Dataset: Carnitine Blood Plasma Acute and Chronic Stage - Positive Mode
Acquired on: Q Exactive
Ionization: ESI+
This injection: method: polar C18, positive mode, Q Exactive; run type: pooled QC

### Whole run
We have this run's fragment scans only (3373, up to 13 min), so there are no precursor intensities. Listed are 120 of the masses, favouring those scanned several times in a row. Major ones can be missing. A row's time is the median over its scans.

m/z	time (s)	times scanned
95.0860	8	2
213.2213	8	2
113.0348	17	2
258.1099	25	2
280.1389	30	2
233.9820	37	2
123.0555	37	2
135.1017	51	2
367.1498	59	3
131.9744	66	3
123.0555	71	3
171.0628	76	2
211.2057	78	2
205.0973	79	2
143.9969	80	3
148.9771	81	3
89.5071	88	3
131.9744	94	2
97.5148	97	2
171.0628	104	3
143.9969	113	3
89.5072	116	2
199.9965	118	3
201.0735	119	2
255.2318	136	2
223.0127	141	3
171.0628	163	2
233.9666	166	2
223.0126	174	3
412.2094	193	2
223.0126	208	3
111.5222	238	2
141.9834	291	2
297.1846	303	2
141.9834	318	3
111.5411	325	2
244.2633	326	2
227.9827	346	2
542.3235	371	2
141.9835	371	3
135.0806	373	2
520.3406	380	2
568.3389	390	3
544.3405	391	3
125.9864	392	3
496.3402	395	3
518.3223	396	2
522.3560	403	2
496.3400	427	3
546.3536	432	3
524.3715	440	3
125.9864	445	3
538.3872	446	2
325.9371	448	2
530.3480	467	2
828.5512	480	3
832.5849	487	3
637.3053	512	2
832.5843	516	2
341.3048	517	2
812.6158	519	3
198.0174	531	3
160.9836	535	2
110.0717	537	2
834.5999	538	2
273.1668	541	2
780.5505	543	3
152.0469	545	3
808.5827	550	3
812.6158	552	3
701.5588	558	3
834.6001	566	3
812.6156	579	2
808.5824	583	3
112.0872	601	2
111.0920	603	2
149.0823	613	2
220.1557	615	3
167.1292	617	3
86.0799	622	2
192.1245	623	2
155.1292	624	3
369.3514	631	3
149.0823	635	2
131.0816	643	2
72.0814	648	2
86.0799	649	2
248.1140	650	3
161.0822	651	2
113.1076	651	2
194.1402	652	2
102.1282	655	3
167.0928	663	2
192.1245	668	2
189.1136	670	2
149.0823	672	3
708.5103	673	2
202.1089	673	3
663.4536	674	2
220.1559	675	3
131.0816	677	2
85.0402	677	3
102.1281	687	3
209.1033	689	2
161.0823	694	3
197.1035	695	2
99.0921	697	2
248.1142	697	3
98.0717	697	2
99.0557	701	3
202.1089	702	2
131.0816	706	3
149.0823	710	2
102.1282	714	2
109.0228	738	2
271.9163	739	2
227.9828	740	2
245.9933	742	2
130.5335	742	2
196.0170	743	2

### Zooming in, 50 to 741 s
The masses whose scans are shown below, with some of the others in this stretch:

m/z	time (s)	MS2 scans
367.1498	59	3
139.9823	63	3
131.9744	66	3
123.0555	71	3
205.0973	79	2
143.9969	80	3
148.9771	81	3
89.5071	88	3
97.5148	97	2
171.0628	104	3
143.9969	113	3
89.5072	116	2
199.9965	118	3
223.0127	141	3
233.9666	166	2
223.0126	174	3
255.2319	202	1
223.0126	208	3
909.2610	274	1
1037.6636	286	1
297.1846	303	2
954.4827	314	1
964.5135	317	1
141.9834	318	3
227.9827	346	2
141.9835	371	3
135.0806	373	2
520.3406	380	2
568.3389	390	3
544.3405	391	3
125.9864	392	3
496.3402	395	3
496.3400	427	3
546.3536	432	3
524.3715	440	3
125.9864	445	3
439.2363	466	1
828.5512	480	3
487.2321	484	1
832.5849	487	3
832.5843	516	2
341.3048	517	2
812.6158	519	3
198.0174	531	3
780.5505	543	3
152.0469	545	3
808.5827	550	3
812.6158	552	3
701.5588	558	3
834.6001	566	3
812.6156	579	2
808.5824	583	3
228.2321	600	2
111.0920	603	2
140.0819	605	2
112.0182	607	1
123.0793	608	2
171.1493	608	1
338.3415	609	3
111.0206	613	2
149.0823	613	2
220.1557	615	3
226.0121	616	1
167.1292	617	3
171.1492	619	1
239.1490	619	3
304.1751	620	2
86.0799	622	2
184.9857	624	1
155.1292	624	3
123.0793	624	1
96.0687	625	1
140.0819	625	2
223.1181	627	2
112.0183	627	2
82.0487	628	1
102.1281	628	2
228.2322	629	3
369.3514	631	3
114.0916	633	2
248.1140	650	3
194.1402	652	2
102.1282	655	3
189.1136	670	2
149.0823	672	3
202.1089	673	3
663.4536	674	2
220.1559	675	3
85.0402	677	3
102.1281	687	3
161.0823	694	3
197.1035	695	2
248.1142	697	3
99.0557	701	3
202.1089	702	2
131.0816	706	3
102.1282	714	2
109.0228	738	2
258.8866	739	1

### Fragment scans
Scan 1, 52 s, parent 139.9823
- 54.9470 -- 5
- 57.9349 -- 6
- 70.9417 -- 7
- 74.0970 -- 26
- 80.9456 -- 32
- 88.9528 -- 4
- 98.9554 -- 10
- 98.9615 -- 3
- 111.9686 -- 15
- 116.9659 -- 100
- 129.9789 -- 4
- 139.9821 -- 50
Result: Likely inorganic or metal-containing ion.

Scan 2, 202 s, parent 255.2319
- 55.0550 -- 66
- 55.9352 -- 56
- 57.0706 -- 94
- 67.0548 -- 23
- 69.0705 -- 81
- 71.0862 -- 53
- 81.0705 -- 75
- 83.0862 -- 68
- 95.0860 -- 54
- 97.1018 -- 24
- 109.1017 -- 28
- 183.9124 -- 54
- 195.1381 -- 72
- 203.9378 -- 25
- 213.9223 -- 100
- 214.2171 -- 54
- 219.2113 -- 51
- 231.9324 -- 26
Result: Ion formula C16H31O2+; adduct and structure open.
Fragment ions:
  m/z 55.0550 C4H7+
  m/z 57.0706 C4H9+
  m/z 67.0548 C5H7+
  m/z 69.0705 C5H9+
  m/z 71.0862 C5H11+
  m/z 81.0705 C6H9+
  m/z 83.0862 C6H11+
  m/z 95.0860 C7H11+
  m/z 97.1018 C7H13+
  m/z 109.1017 C8H13+
  m/z 219.2113 C16H27+ (2 H2O lost)

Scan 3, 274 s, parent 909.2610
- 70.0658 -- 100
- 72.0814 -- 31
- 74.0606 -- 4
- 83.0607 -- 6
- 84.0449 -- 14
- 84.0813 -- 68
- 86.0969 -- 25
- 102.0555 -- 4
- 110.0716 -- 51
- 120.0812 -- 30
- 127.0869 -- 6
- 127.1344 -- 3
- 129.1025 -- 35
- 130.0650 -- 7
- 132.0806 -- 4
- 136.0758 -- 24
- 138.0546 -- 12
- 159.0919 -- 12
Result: Low-mass fragments fit 159.0919 C10H11N2+, 130.0650 C9H8N+, 129.1025 C6H13N2O+, 127.0869 C6H11N2O+, 120.0812 C8H10N+, 110.0716 C5H8N3+, 86.0969 C5H12N+, 84.0813 C5H10N+, 84.0449 C4H6NO+, 83.0607 C4H7N2+, 72.0814 C4H10N+, 70.0658 C4H8N+. No formula scored well. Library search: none.

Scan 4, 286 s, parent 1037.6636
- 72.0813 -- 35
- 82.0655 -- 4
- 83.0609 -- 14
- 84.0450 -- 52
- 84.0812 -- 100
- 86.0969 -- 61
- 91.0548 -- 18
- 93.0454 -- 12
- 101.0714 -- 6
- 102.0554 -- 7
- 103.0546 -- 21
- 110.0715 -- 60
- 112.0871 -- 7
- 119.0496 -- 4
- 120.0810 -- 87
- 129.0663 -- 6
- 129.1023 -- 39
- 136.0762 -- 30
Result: Low-mass fragments fit 136.0762 C8H10NO+, 129.0663 C5H9N2O2+, 120.0810 C8H10N+, 112.0871 C5H10N3+, 110.0715 C5H8N3+, 103.0546 C8H7+, 102.0554 C4H8NO2+, 101.0714 C4H9N2O+, 93.0454 C5H5N2+, 91.0548 C7H7+, 86.0969 C5H12N+, 84.0812 C5H10N+, 84.0450 C4H6NO+, 83.0609 C4H7N2+, 72.0813 C4H10N+. No formula scored well. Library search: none.

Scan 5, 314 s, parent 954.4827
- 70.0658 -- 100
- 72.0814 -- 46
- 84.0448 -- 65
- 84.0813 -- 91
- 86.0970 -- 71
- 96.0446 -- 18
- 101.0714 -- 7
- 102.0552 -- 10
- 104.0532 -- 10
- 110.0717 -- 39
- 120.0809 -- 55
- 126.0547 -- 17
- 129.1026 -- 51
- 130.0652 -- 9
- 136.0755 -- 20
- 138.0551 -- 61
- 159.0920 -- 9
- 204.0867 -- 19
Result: Low-mass fragments fit 159.0920 C10H11N2+, 130.0652 C9H8N+, 129.1026 C6H13N2O+, 120.0809 C8H10N+, 110.0717 C5H8N3+, 102.0552 C4H8NO2+, 101.0714 C4H9N2O+, 96.0446 C5H6NO+, 86.0970 C5H12N+, 84.0813 C5H10N+, 84.0448 C4H6NO+, 72.0814 C4H10N+, 70.0658 C4H8N+. No formula scored well. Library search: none.

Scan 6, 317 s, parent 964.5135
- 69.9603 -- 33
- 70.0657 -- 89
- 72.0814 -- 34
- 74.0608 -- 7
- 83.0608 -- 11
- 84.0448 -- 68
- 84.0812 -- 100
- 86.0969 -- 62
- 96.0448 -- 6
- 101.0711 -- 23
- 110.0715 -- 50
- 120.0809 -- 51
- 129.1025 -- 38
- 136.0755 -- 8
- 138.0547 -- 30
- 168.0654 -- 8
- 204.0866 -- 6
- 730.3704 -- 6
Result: Low-mass fragments fit 129.1025 C6H13N2O+, 120.0809 C8H10N+, 110.0715 C5H8N3+, 101.0711 C4H9N2O+, 96.0448 C5H6NO+, 86.0969 C5H12N+, 84.0812 C5H10N+, 84.0448 C4H6NO+, 83.0608 C4H7N2+, 74.0608 C3H8NO+, 72.0814 C4H10N+, 70.0657 C4H8N+. No formula scored well. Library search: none.

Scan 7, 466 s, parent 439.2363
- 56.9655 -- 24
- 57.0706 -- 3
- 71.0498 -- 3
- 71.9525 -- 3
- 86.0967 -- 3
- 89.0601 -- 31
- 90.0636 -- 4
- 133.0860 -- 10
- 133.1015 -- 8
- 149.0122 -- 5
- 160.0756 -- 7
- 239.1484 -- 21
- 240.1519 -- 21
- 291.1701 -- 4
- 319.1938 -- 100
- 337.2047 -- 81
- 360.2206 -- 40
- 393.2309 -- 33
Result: Mass differences fit CH2O2 to 393.2309. Low-mass fragments fit 133.1015 C10H13+, 89.0601 C4H9O2+. No formula scored well. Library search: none.

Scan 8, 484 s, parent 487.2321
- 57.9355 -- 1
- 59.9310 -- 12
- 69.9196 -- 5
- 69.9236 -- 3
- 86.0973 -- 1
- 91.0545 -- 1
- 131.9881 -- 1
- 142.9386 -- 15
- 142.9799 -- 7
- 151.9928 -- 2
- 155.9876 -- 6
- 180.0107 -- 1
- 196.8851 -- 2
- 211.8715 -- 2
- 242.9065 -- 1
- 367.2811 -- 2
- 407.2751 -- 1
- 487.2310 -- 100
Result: Low-mass fragments fit 91.0545 C7H7+, 86.0973 C5H12N+. No formula scored well. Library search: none.

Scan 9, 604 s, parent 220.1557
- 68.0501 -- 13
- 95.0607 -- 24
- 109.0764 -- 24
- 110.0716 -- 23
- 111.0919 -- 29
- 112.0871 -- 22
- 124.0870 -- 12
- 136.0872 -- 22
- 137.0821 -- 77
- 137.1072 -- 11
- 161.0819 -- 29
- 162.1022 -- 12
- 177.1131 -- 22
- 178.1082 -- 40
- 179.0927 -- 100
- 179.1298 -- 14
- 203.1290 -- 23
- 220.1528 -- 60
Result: Mass differences fit NH3 to 203.1290, C3H6 to 178.1082, C3H9N to 161.0819. Low-mass fragments fit 137.1072 C8H13N2+, 136.0872 C7H10N3+, 124.0870 C6H10N3+, 112.0871 C5H10N3+, 111.0919 C6H11N2+, 110.0716 C5H8N3+, 109.0764 C6H9N2+, 95.0607 C5H7N2+. No formula scored well. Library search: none.

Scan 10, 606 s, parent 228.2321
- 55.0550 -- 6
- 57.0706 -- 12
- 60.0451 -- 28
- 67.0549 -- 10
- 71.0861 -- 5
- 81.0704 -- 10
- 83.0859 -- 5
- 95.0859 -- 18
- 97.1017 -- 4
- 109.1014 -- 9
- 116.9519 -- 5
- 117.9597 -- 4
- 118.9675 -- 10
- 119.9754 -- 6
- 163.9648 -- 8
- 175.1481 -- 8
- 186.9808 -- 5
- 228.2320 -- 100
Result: Likely formula C14H29NO ([M+H]+, ion C14H30NO+).
Fragment ions:
  m/z 55.0550 C4H7+
  m/z 57.0706 C4H9+
  m/z 60.0451 C2H6NO+
  m/z 67.0549 C5H7+
  m/z 71.0861 C5H11+
  m/z 81.0704 C6H9+
  m/z 83.0859 C6H11+
  m/z 95.0859 C7H11+
  m/z 97.1017 C7H13+
  m/z 109.1014 C8H13+
  m/z 228.2320 precursor
Structure candidates for C14H29NO [M+H]+, most likely first:
  15% Tetradecanamide, CCCCCCCCCCCCCC(N)=O
  7% N-dodecylacetamide, CCCCCCCCCCCCNC(C)=O
  78% none of these

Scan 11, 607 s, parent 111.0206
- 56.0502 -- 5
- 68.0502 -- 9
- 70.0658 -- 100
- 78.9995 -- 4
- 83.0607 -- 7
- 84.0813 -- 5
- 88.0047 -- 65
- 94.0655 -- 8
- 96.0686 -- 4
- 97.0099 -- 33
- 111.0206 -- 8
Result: No formula scored well. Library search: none.

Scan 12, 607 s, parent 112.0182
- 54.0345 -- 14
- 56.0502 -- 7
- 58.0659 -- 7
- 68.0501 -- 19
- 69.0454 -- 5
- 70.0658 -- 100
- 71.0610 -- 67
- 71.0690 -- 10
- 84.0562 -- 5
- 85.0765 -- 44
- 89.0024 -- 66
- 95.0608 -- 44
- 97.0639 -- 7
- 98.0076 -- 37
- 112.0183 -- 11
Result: No formula scored well. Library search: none.

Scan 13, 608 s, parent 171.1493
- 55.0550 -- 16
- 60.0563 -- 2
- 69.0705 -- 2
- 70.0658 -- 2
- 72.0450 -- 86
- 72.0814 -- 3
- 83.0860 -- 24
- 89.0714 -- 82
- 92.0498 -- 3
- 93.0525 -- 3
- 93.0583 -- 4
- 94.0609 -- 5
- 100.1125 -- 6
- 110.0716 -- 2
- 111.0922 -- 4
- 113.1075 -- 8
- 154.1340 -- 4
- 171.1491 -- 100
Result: Likely formula C9H18N2O ([M+H]+, ion C9H19N2O+).
Fragment ions:
  m/z 55.0550 C4H7+
  m/z 72.0450 C3H6NO+ (C6H13N lost)
  m/z 83.0860 C6H11+ (C3H8N2O lost)
  m/z 89.0714 C3H9N2O+ (C6H10 lost)
  m/z 100.1125 C6H14N+ (C3H5NO lost)
  m/z 111.0922 C6H11N2+ (C3H8O lost)
  m/z 113.1075 C6H13N2+ (C3H6O lost)
  m/z 171.1491 precursor
Structure candidates for C9H18N2O [M+H]+, most likely first:
  28% 3-Cyclohexyl-1,1-dimethylurea, CN(C)C(=O)NC1CCCCC1
  72% none of these

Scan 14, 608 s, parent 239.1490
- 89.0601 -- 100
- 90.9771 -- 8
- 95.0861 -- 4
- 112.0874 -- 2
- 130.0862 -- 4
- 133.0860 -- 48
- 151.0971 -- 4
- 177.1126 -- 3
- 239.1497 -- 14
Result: Likely pentaethylene glycol, OCCOCCOCCOCCOCCO (C10H22O6, [M+H]+). Likely class: Organooxygen compounds.
Fragment ions:
  m/z 89.0601 C4H9O2+ (piece *CCOCCO)
  m/z 95.0861 C7H11+
  m/z 133.0860 C6H13O3+ (piece *CCOCCOCCO)
  m/z 151.0971 C6H15O4+ (piece *OCCOCCOCCO)
  m/z 239.1497 precursor
Structure candidates for C10H22O6 [M+H]+, most likely first:
  90% pentaethylene glycol, OCCOCCOCCOCCOCCO
  10% none of these

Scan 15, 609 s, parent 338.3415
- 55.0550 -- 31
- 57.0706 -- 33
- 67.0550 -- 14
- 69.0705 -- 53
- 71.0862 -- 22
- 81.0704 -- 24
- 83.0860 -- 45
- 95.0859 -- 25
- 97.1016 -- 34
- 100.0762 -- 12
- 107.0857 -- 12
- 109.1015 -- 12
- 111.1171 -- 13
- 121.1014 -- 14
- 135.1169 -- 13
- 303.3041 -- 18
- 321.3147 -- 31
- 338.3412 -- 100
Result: Likely formula C22H43NO ([M+H]+, ion C22H44NO+). Likely class: Fatty Acyls.
Fragment ions:
  m/z 55.0550 C4H7+
  m/z 57.0706 C4H9+
  m/z 67.0550 C5H7+
  m/z 69.0705 C5H9+
  m/z 71.0862 C5H11+
  m/z 81.0704 C6H9+
  m/z 83.0860 C6H11+
  m/z 95.0859 C7H11+
  m/z 97.1016 C7H13+
  m/z 100.0762 C5H10NO+
  m/z 107.0857 C8H11+
  m/z 109.1015 C8H13+
  m/z 111.1171 C8H15+
  m/z 121.1014 C9H13+
  m/z 135.1169 C10H15+
  m/z 303.3041 C22H39+ (H2O + NH3 lost)
  m/z 321.3147 C22H41O+ (NH3 lost)
  m/z 338.3412 precursor

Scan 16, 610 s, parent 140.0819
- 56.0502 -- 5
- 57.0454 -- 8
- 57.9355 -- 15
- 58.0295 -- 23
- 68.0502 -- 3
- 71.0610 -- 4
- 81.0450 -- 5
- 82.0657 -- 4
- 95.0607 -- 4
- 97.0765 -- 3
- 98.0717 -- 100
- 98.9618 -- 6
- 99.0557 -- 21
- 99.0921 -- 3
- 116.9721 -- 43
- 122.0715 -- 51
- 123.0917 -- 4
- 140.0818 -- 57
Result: Likely formula C6H9N3O ([M+H]+, ion C6H10N3O+).
Fragment ions:
  m/z 56.0502 C3H6N+ (C3H4N2O lost)
  m/z 57.0454 C2H5N2+ (C4H5NO lost)
  m/z 58.0295 C2H4NO+ (C4H6N2 lost)
  m/z 71.0610 C3H7N2+ (C3H3NO lost)
  m/z 81.0450 C4H5N2+ (C2H5NO lost)
  m/z 98.0717 C4H8N3+ (C2H2O lost)
  m/z 99.0557 C4H7N2O+ (C2H3N lost)
  m/z 122.0715 C6H8N3+ (H2O lost)
  m/z 140.0818 precursor

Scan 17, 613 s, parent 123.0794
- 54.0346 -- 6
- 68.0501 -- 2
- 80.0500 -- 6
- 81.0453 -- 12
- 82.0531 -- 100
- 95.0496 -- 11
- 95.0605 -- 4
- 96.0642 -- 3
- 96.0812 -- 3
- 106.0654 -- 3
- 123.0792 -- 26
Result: Low-mass fragments fit 95.0496 C6H7O+, 81.0453 C4H5N2+, 80.0500 C5H6N+, 54.0346 C3H4N+. No formula scored well. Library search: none.

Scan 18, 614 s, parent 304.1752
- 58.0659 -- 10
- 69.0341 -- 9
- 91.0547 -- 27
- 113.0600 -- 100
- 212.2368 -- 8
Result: Likely C=C(C)C(=O)OCCOCCOCCOC(=O)C(=C)C (C14H22O6, [M+NH4]+). Likely class: Carboxylic acids and derivatives.
Fragment ions:
  m/z 69.0341 C4H5O+ (piece *C(=O)C(=C)C)
  m/z 91.0547 C7H7+
  m/z 113.0600 C6H9O2+ (piece *CCOC(=O)C(=C)C)
Structure candidates for C14H22O6 [M+NH4]+, most likely first:
  75% C=C(C)C(=O)OCCOCCOCCOC(=O)C(=C)C
  25% none of these

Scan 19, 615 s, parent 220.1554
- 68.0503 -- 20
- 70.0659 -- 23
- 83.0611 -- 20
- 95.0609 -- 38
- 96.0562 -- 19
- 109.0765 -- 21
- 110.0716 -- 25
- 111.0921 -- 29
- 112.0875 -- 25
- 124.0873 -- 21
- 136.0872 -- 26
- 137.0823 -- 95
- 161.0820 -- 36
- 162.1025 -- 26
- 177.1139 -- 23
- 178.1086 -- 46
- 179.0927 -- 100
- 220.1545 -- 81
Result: Mass differences fit C3H6 to 178.1086, C3H9N to 161.0820. Low-mass fragments fit 162.1025 C9H12N3+, 136.0872 C7H10N3+, 124.0873 C6H10N3+, 111.0921 C6H11N2+, 110.0716 C5H8N3+, 109.0765 C6H9N2+, 95.0609 C5H7N2+, 83.0611 C4H7N2+, 70.0659 C4H8N+. No formula scored well. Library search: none.

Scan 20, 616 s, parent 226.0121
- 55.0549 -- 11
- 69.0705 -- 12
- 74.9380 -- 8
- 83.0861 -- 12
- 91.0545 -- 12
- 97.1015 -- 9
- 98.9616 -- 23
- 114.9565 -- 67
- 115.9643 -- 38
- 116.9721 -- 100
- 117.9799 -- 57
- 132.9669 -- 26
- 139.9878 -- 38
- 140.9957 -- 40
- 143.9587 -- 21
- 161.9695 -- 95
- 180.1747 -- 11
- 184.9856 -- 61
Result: Likely inorganic or metal-containing ion.

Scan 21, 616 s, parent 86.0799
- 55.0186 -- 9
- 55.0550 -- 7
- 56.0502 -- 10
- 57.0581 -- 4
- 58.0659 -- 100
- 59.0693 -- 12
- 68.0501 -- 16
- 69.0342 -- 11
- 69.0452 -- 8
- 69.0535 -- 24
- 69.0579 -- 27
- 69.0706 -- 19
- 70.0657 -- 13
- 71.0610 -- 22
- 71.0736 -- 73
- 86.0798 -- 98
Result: Mass differences fit NH3 to 69.0535. No formula scored well. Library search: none.

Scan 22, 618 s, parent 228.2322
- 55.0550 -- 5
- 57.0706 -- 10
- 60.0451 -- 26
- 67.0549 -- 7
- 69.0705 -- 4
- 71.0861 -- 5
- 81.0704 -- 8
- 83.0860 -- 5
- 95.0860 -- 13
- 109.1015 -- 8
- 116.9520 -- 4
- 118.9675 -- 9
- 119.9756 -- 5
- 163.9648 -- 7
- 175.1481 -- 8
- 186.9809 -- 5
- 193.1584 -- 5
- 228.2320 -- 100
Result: Likely formula C14H29NO ([M+H]+, ion C14H30NO+).
Fragment ions:
  m/z 55.0550 C4H7+
  m/z 57.0706 C4H9+
  m/z 60.0451 C2H6NO+
  m/z 67.0549 C5H7+
  m/z 69.0705 C5H9+
  m/z 71.0861 C5H11+
  m/z 81.0704 C6H9+
  m/z 83.0860 C6H11+
  m/z 95.0860 C7H11+
  m/z 109.1015 C8H13+
  m/z 228.2320 precursor
Structure candidates for C14H29NO [M+H]+, most likely first:
  15% Tetradecanamide, CCCCCCCCCCCCCC(N)=O
  7% N-dodecylacetamide, CCCCCCCCCCCCNC(C)=O
  78% none of these

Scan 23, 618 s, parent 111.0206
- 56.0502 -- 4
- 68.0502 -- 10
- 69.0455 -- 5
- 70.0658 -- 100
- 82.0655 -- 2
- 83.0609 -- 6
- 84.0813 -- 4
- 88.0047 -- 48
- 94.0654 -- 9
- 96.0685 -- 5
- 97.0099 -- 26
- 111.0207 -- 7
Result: No formula scored well. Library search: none.

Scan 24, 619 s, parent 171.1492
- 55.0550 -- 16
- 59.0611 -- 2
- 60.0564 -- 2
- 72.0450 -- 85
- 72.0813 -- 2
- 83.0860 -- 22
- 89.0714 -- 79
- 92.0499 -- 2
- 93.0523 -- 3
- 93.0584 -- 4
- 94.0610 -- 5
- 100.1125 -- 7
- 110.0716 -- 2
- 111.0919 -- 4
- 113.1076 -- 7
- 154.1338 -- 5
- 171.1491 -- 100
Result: Likely formula C9H18N2O ([M+H]+, ion C9H19N2O+).
Fragment ions:
  m/z 55.0550 C4H7+
  m/z 72.0450 C3H6NO+ (C6H13N lost)
  m/z 83.0860 C6H11+ (C3H8N2O lost)
  m/z 89.0714 C3H9N2O+ (C6H10 lost)
  m/z 100.1125 C6H14N+ (C3H5NO lost)
  m/z 111.0919 C6H11N2+ (C3H8O lost)
  m/z 113.1076 C6H13N2+ (C3H6O lost)
  m/z 171.1491 precursor
Structure candidates for C9H18N2O [M+H]+, most likely first:
  28% 3-Cyclohexyl-1,1-dimethylurea, CN(C)C(=O)NC1CCCCC1
  72% none of these

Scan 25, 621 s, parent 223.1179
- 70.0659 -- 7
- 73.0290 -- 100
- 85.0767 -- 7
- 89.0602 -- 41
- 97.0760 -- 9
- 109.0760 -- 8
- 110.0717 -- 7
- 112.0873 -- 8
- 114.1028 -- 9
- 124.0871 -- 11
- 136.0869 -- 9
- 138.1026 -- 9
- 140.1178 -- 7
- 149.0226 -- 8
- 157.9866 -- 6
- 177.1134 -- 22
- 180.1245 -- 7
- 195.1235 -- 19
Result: Likely 2-[2-[2-(2-hydroxyethoxy)ethoxy]ethoxy]ethyl formate, O=COCCOCCOCCOCCO (C9H18O6, [M+H]+).
Fragment ions:
  m/z 73.0290 C3H5O2+
  m/z 89.0602 C4H9O2+ (piece *CCOCCO)
  m/z 177.1134 C8H17O4+ (CH2O2 lost)
  m/z 195.1235 C8H19O5+ (CO lost)
Structure candidates for C9H18O6 [M+H]+, most likely first:
  75% 2-[2-[2-(2-hydroxyethoxy)ethoxy]ethoxy]ethyl formate, O=COCCOCCOCCOCCO
  25% none of these

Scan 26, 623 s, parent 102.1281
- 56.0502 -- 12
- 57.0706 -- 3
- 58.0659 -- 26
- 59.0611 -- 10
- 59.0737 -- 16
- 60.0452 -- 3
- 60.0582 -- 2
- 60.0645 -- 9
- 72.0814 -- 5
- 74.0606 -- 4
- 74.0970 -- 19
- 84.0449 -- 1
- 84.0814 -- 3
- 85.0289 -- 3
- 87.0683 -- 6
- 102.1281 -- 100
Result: Tentatively Triethylamine, CCN(CC)CC (C6H15N, [M+H]+). Likely class: Organonitrogen compounds.
Fragment ions:
  m/z 57.0706 C4H9+ (C2H7N lost)
  m/z 58.0659 C3H8N+ (C3H8 lost)
  m/z 72.0814 C4H10N+ (C2H6 lost)
  m/z 74.0970 C4H12N+ (C2H4 lost)
  m/z 102.1281 precursor
Structure candidates for C6H15N [M+H]+, most likely first:
  58% Triethylamine, CCN(CC)CC
  4% N,N-dimethylbutylamine, CCCCN(C)C
  3% hexylamine, CCCCCCN
  35% none of these

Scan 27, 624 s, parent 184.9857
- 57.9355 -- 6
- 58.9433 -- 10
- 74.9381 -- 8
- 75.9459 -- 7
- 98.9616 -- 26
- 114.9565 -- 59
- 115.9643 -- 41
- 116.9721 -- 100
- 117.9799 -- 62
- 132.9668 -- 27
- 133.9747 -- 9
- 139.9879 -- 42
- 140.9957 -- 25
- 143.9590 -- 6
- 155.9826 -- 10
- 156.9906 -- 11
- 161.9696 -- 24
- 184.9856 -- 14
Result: Likely inorganic or metal-containing ion.

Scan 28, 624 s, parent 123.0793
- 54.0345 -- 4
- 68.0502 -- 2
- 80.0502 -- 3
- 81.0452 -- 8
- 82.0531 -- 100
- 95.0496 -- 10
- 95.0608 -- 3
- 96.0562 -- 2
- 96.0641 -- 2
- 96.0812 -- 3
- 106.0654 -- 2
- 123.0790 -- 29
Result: Low-mass fragments fit 95.0496 C6H7O+, 81.0452 C4H5N2+. No formula scored well. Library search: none.

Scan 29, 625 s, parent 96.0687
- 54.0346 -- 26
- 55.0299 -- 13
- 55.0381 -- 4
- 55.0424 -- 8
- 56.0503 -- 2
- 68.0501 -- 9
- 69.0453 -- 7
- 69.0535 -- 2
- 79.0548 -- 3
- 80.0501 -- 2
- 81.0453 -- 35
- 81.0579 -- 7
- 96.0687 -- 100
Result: Low-mass fragments fit 81.0453 C4H5N2+, 80.0501 C5H6N+, 69.0453 C3H5N2+, 68.0501 C4H6N+, 56.0503 C3H6N+, 55.0299 C2H3N2+, 54.0346 C3H4N+. No formula scored well. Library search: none.

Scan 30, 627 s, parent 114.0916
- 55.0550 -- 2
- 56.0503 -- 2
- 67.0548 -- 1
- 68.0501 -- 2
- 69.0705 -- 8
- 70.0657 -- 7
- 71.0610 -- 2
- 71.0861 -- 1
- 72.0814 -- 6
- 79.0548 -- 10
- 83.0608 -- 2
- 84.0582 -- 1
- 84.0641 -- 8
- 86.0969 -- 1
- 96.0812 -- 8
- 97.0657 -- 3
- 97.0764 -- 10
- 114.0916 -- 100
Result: Likely formula C6H11NO ([M+H]+, ion C6H12NO+).
Fragment ions:
  m/z 55.0550 C4H7+ (C2H5NO lost)
  m/z 56.0503 C3H6N+ (C3H6O lost)
  m/z 67.0548 C5H7+ (CH5NO lost)
  m/z 68.0501 C4H6N+ (C2H6O lost)
  m/z 69.0705 C5H9+ (CH3NO lost)
  m/z 70.0657 C4H8N+ (C2H4O lost)
  m/z 71.0861 C5H11+ (HNCO lost)
  m/z 72.0814 C4H10N+ (C2H2O lost)
  m/z 79.0548 C6H7+ (H2O + NH3 lost)
  m/z 86.0969 C5H12N+ (CO lost)
  m/z 96.0812 C6H10N+ (H2O lost)
  m/z 97.0657 C6H9O+ (NH3 lost)
  m/z 114.0916 precursor
Structure candidates, most likely first:
  10% Caprolactam, OC1=NCCCCC1 as [M+H]+
  5% 2-cyclopropylazetidin-3-ol, OC1CNC1C1CC1 as [M+H]+
  5% Leucine, CC(C)CC(N)C(=O)O as [M+H-H2O]+
  80% none of these

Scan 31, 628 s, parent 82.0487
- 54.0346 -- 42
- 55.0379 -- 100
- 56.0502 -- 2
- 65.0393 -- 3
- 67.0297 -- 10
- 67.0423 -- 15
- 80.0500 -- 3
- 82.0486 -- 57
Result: Mass differences fit HCN to 55.0379. No formula scored well. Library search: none.

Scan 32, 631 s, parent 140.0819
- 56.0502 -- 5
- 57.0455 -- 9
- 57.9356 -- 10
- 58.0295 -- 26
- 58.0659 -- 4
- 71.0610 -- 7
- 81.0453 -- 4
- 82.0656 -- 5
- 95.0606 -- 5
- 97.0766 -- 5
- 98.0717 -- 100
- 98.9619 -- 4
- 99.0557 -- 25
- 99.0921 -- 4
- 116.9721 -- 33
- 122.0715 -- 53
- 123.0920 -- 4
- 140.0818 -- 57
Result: Likely formula C6H9N3O ([M+H]+, ion C6H10N3O+).
Fragment ions:
  m/z 56.0502 C3H6N+ (C3H4N2O lost)
  m/z 57.0455 C2H5N2+ (C4H5NO lost)
  m/z 58.0295 C2H4NO+ (C4H6N2 lost)
  m/z 71.0610 C3H7N2+ (C3H3NO lost)
  m/z 82.0656 C5H8N+ (CH2N2O lost)
  m/z 95.0606 C5H7N2+ (CH3NO lost)
  m/z 97.0766 C5H9N2+ (HNCO lost)
  m/z 98.0717 C4H8N3+ (C2H2O lost)
  m/z 99.0557 C4H7N2O+ (C2H3N lost)
  m/z 122.0715 C6H8N3+ (H2O lost)
  m/z 140.0818 precursor

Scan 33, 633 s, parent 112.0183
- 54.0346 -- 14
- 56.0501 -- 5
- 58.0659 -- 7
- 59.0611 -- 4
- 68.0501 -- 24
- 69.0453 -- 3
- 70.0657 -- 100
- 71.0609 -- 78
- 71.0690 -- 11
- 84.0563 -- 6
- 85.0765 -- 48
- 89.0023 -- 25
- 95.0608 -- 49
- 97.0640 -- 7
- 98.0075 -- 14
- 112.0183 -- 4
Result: No formula scored well. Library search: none.

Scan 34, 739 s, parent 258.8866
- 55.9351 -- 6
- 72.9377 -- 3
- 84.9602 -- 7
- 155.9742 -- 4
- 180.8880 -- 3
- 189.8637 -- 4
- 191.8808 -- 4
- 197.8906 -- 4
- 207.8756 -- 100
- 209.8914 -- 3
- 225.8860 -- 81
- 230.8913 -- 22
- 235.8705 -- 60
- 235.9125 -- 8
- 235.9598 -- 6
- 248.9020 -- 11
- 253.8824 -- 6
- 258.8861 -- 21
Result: Likely iron adduct ion: Fe2C4H5NO5+.

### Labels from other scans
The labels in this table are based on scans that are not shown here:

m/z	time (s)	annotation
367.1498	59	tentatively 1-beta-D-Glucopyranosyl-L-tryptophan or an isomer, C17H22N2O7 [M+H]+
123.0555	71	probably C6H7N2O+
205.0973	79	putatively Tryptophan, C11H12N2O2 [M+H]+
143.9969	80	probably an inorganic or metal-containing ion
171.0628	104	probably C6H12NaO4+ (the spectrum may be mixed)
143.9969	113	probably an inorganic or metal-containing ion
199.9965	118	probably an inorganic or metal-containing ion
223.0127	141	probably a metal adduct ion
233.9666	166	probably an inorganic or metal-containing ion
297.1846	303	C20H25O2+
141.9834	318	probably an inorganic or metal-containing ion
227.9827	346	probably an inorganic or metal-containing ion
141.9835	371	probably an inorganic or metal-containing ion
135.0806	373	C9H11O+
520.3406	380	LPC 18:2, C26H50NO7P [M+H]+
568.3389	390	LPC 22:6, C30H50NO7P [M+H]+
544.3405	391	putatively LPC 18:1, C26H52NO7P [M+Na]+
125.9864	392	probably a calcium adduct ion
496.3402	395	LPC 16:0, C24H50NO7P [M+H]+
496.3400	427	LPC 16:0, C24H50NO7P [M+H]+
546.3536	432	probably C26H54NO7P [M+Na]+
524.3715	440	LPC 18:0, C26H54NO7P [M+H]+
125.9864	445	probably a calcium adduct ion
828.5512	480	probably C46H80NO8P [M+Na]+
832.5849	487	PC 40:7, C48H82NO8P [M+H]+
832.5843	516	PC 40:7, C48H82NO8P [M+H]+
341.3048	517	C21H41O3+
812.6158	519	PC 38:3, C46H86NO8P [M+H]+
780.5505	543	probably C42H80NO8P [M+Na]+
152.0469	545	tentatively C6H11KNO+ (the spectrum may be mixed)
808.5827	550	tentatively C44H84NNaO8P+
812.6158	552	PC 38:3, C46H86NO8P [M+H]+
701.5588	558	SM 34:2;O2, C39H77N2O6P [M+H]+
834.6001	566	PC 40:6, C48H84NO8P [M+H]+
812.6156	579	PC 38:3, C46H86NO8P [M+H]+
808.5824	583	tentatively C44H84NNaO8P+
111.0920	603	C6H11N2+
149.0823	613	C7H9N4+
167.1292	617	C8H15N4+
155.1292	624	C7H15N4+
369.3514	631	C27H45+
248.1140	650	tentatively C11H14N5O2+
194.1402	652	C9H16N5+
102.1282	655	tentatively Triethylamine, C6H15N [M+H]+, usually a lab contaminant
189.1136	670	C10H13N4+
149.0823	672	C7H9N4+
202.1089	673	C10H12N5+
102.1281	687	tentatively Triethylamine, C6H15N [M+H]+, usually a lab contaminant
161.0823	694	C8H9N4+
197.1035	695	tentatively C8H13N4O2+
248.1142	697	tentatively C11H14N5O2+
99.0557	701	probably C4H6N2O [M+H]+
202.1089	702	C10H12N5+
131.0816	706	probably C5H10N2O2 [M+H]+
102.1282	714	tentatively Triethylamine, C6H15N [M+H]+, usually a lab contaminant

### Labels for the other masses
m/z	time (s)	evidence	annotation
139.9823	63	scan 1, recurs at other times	probably an inorganic or metal-containing ion (perhaps background, or a peak's tail)
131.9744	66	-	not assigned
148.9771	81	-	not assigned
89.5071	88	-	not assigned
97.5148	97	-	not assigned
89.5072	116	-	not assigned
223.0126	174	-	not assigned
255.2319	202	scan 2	C16H31O2+
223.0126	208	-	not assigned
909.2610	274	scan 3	not assigned
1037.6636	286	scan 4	not assigned
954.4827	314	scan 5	not assigned
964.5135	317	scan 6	not assigned
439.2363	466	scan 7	not assigned
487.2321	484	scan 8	not assigned
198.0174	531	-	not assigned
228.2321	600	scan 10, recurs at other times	probably C14H29NO [M+H]+ (perhaps background, or a peak's tail)
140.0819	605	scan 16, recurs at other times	probably C6H9N3O [M+H]+ (perhaps background, or a peak's tail)
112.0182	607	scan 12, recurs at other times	not assigned (perhaps background, or a peak's tail)
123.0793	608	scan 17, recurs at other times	not assigned (perhaps background, or a peak's tail)
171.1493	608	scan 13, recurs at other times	probably C9H18N2O [M+H]+ (perhaps background, or a peak's tail)
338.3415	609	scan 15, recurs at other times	probably C22H43NO [M+H]+ (perhaps background, or a peak's tail)
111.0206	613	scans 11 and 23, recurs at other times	not assigned (perhaps background, or a peak's tail)
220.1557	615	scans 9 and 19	not assigned
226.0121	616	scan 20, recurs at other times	probably an inorganic or metal-containing ion (perhaps background, or a peak's tail)
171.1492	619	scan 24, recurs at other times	probably C9H18N2O [M+H]+ (perhaps background, or a peak's tail)
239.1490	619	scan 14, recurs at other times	likely pentaethylene glycol, C10H22O6 [M+H]+, usually a lab contaminant (perhaps background, or a peak's tail)
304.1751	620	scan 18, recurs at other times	likely C=C(C)C(=O)OCCOCCOCCOC(=O)C(=C)C, C14H22O6 [M+NH4]+, usually a lab contaminant (perhaps background, or a peak's tail)
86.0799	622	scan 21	not assigned
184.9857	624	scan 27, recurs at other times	probably an inorganic or metal-containing ion (perhaps background, or a peak's tail)
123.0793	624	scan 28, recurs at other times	not assigned (perhaps background, or a peak's tail)
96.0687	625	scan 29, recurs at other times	not assigned (perhaps background, or a peak's tail)
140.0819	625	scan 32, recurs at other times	probably C6H9N3O [M+H]+ (perhaps background, or a peak's tail)
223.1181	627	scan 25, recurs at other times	likely 2-[2-[2-(2-hydroxyethoxy)ethoxy]ethoxy]ethyl formate, C9H18O6 [M+H]+, usually a lab contaminant (perhaps background, or a peak's tail)
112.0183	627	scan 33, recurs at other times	not assigned (perhaps background, or a peak's tail)
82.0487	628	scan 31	not assigned
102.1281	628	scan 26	tentatively Triethylamine, C6H15N [M+H]+, usually a lab contaminant
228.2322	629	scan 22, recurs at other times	probably C14H29NO [M+H]+ (perhaps background, or a peak's tail)
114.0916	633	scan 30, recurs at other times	probably C6H11NO [M+H]+ (perhaps background, or a peak's tail)
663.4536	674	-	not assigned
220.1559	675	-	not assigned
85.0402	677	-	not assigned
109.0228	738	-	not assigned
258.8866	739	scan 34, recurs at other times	probably an iron adduct ion (perhaps background, or a peak's tail)